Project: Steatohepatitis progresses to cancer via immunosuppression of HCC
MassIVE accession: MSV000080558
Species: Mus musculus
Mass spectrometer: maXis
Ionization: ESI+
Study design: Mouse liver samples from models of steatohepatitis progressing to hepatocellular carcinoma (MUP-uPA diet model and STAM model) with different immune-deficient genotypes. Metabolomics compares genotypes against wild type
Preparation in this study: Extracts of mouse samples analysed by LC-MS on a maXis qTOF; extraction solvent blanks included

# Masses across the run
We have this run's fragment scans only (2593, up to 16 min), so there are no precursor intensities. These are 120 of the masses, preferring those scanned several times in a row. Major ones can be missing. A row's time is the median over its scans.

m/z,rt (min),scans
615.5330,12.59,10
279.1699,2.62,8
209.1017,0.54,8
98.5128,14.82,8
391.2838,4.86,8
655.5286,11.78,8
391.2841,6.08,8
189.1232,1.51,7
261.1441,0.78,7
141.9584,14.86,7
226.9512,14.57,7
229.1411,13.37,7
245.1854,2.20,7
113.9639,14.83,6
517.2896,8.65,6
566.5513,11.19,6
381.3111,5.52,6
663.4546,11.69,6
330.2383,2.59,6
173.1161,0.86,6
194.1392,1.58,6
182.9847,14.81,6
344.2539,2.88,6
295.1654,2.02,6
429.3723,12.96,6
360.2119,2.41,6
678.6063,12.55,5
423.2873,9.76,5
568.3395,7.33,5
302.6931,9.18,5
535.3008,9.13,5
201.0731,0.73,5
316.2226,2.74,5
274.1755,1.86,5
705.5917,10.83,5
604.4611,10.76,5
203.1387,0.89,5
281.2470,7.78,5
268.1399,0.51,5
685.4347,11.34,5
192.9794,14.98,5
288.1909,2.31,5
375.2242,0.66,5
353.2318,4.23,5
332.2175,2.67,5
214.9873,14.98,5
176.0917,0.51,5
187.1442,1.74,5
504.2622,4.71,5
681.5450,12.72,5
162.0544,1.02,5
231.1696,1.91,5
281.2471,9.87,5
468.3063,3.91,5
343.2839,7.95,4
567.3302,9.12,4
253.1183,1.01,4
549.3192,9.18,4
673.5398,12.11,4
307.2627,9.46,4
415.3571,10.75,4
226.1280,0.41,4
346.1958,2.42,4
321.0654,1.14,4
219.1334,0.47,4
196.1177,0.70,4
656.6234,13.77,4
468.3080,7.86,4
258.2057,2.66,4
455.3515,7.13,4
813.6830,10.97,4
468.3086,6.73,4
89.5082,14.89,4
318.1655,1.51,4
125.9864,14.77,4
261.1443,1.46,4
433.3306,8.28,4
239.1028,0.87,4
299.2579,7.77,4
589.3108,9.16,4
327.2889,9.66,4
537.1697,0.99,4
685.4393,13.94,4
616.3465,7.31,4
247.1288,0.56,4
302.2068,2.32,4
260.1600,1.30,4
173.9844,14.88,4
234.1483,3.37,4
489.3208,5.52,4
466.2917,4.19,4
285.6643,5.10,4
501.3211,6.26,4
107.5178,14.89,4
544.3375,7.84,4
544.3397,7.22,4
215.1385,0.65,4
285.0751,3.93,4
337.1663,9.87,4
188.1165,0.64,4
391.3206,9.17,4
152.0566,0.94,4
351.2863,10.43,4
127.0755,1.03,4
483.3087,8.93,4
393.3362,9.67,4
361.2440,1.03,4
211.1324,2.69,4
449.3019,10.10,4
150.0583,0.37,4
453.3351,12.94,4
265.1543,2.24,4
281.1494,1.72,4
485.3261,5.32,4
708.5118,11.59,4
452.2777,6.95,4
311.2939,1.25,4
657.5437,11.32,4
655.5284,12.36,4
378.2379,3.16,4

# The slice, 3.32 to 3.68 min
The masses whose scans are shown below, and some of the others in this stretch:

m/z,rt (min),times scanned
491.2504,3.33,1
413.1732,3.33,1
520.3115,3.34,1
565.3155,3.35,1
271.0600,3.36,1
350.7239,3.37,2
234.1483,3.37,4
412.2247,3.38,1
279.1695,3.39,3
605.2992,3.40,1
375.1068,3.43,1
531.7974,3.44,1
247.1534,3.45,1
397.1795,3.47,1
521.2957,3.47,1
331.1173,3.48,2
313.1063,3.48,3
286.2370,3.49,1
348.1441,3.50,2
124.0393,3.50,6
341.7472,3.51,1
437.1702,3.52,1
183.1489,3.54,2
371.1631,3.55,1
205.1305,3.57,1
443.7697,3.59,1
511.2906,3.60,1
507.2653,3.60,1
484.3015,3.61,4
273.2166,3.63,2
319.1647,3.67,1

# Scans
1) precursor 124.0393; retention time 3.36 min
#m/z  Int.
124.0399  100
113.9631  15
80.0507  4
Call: Ion formula C6H6NO2+; adduct and structure open. A better scan would help confirm this.

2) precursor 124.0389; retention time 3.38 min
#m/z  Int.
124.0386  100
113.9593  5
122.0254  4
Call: Tentative composition C6H6NO2+. A better scan would help confirm this.

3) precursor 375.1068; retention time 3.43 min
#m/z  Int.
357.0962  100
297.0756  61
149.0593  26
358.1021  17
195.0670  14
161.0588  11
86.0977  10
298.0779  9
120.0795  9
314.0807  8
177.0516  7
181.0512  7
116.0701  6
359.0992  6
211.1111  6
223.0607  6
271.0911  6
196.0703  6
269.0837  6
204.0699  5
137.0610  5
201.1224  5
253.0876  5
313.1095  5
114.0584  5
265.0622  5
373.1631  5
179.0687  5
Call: Neutral losses: H2O to 357.0962. Low-mass fragments fit 116.0701 C5H10NO2+.

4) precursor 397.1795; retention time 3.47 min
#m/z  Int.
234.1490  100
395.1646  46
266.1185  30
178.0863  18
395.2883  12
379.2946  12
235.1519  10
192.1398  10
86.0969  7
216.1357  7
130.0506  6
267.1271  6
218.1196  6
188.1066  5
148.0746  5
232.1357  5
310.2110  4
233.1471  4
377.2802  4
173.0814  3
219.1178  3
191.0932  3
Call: Tentative composition C19H29N2O5S+. Confidence 0.57.
Peaks:
- 86.0969 C5H12N+
- 130.0506 C5H8NO3+
- 148.0746 C9H10NO+
- 178.0863 C10H12NO2+
- 188.1066 C12H14NO+
- 232.1357 C11H22NO2S+
- 234.1490 C14H20NO2+
- 267.1271 C11H23O5S+

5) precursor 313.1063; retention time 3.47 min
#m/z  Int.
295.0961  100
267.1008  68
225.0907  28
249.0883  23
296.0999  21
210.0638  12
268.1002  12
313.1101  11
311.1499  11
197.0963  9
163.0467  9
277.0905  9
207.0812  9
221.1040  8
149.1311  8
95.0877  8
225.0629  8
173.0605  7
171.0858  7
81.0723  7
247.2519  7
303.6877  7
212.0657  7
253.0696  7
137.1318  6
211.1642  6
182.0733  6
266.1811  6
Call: C18H17O5+; most likely C18H16O5 as [M+H]+. No structure assigned. A better scan would help confirm this. Confidence 0.77.
Peaks:
- 173.0605 C11H9O2+
- 197.0963 C14H13O+
- 207.0812 C15H11O+
- 225.0907 C15H13O2+ (C3H4O3 lost)
- 267.1008 C17H15O3+ (CH2O2 lost)
- 295.0961 C18H15O4+ (H2O lost)
- 313.1101 precursor

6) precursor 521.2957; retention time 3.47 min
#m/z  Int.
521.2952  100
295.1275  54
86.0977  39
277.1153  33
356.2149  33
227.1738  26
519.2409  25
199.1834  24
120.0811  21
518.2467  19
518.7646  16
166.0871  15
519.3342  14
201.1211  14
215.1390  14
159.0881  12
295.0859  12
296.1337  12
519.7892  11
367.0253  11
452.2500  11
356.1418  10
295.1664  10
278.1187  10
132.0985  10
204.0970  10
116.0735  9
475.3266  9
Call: Tentative composition C26H41N4O7+.

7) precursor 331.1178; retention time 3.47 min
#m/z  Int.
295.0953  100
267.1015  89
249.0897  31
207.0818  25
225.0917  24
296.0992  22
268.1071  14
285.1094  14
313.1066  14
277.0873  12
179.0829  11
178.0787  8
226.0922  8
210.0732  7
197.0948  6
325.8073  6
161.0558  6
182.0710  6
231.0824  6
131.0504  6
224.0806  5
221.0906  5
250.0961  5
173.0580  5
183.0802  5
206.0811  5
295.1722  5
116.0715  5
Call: C18H19O6+; most likely C18H18O6 as [M+H]+. No structure assigned. A better scan would help confirm this. Confidence 0.74.
Peaks:
- 183.0802 C13H11O+
- 225.0917 C15H13O2+
- 249.0897 C17H13O2+
- 267.1015 C17H15O3+ (CH2O2 + H2O lost)
- 295.0953 C18H15O4+ (2 H2O lost)
- 313.1066 C18H17O5+ (H2O lost)

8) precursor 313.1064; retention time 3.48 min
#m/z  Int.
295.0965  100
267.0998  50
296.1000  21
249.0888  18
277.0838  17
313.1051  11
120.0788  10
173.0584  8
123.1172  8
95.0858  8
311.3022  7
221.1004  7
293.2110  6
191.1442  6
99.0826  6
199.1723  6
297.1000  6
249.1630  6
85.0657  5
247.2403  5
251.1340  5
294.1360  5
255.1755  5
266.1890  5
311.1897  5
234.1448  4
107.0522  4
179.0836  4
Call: Elutes with scan 7, and together they fit one molecule, C18H18O6, as [M+H]+ there and [M+H-H2O]+ here. From this scan alone: Neutral losses: H2O to 295.0965, CH2O2 to 267.0998. Low-mass fragments fit 123.1172 C9H15+, 95.0858 C7H11+. Candidate ion formulas, none certain: C10H21N2O7S+, score 0.09; C13H18ClN4O3+, score 0.08.

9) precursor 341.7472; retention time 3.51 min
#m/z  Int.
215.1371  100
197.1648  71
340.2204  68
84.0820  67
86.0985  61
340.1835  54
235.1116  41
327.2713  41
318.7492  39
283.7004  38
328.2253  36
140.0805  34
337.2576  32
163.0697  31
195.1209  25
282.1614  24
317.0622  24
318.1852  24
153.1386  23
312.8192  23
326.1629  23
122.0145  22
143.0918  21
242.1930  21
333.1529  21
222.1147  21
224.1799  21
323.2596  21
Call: No confident match or formula.

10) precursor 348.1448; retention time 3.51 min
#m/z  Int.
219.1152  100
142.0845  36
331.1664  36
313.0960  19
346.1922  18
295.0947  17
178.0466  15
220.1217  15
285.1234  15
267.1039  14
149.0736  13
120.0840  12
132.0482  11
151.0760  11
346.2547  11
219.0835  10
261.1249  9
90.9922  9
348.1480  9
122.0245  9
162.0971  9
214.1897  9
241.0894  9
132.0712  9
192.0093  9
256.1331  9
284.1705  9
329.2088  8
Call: Elutes with scan 7, and the two masses fit one molecule, C18H18O6, as [M+H]+ there and [M+NH4]+ here. So this ion is probably C18H22NO6+.

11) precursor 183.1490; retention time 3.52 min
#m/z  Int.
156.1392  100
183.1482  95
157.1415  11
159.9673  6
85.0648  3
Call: Ion formula C10H19N2O+; adduct and structure open. A better scan would help confirm this.

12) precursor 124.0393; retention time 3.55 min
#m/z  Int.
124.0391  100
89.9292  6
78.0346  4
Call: Ion formula C6H6NO2+; adduct and structure open. A better scan would help confirm this.

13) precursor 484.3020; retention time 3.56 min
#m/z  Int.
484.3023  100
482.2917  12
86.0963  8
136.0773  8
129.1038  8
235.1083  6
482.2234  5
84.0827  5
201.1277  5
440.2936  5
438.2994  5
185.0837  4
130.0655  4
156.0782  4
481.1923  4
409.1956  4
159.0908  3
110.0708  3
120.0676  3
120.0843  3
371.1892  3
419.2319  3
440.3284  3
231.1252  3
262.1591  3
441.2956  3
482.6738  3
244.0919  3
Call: Neutral losses: HNCO to 441.2956. Low-mass fragments fit 159.0908 C10H11N2+, 130.0655 C9H8N+, 110.0708 C5H8N3+, 86.0963 C5H12N+. Often a marker: 159.0908 (tryptophan immonium), 130.0655 (indole methylene), 110.0708 (histidine immonium); isomers are possible.

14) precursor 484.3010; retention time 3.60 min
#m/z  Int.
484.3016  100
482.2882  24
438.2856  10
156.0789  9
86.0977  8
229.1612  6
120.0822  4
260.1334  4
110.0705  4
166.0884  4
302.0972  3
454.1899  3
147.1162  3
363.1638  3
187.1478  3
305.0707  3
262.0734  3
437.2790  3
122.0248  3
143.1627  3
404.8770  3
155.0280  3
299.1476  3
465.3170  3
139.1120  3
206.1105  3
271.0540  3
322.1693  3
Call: Low-mass fragments fit 147.1162 C11H15+, 139.1120 C9H15O+, 110.0705 C5H8N3+. Often a marker: 110.0705 (histidine immonium); isomers are possible.

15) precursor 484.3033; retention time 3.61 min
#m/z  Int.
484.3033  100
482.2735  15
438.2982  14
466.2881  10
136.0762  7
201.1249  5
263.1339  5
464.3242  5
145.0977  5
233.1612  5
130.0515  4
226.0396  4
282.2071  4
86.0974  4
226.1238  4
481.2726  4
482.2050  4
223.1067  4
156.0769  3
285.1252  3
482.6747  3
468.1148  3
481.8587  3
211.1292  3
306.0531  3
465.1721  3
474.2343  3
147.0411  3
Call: Neutral losses: CH2O2 to 438.2982. Low-mass fragments fit 136.0762 C8H10NO+. Often a marker: 136.0762 (tyrosine immonium); isomers are possible.

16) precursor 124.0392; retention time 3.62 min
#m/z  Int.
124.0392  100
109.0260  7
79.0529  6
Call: Tentative composition C6H6NO2+. A better scan would help confirm this.

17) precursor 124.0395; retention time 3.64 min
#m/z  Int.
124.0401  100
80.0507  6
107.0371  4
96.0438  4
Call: C6H6NO2+; most likely C6H5NO2 as [M+H]+. No structure assigned. Confidence 0.94.
Chance of each structure for C6H5NO2 [M+H]+:
- nicotinic acid, O=C(O)c1cccnc1, p=0.48
- Isonicotinic acid, O=C(O)c1ccncc1, p=0.24
- none of these, p=0.28
Peaks:
- 96.0438 C5H6NO+ (CO lost)
- 107.0371 C6H5NO+•
- 124.0401 precursor

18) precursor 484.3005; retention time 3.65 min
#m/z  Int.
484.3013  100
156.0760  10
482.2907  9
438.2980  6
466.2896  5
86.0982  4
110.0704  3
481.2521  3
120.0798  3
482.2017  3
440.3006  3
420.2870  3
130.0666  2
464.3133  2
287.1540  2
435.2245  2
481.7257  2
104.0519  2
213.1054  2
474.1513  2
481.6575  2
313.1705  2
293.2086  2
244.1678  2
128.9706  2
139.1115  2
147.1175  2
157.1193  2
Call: Neutral losses: H2O to 466.2896. Low-mass fragments fit 156.0760 C6H10N3O2+, 139.1115 C9H15O+.

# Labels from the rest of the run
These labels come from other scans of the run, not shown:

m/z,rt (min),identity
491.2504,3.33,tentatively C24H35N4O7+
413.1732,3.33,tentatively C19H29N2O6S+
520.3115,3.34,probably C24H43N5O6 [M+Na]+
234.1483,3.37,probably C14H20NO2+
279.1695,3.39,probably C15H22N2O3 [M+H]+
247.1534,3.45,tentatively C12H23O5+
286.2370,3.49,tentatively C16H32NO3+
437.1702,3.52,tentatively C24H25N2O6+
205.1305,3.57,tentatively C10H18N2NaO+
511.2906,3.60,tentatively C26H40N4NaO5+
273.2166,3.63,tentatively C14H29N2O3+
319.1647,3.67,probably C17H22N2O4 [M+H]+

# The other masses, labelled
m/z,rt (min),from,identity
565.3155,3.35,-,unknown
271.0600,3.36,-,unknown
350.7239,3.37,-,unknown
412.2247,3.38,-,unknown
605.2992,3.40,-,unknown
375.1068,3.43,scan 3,unknown
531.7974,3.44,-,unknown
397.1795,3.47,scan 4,tentatively C19H29N2O5S+
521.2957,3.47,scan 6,tentatively C26H41N4O7+
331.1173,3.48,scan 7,probably C18H18O6 [M+H]+
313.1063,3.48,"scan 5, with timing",probably [M+H-H2O]+ of the molecule that gives 331.1173 (C18H18O6)
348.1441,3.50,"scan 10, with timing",probably [M+NH4]+ of the molecule that gives 331.1173 (C18H18O6)
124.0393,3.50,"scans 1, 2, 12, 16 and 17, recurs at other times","probably C6H5NO2 [M+H]+ (perhaps background, or a peak's tail)"
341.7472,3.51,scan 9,unknown
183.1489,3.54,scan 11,probably C10H19N2O+
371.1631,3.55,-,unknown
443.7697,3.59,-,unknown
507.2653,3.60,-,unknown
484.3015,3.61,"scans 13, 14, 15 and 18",unknown

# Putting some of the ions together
- At 3.48 min, 3 masses probably come from one molecule, C18H18O6: 331.1173 [M+H]+, 348.1441 [M+NH4]+ and 313.1063 [M+H-H2O]+.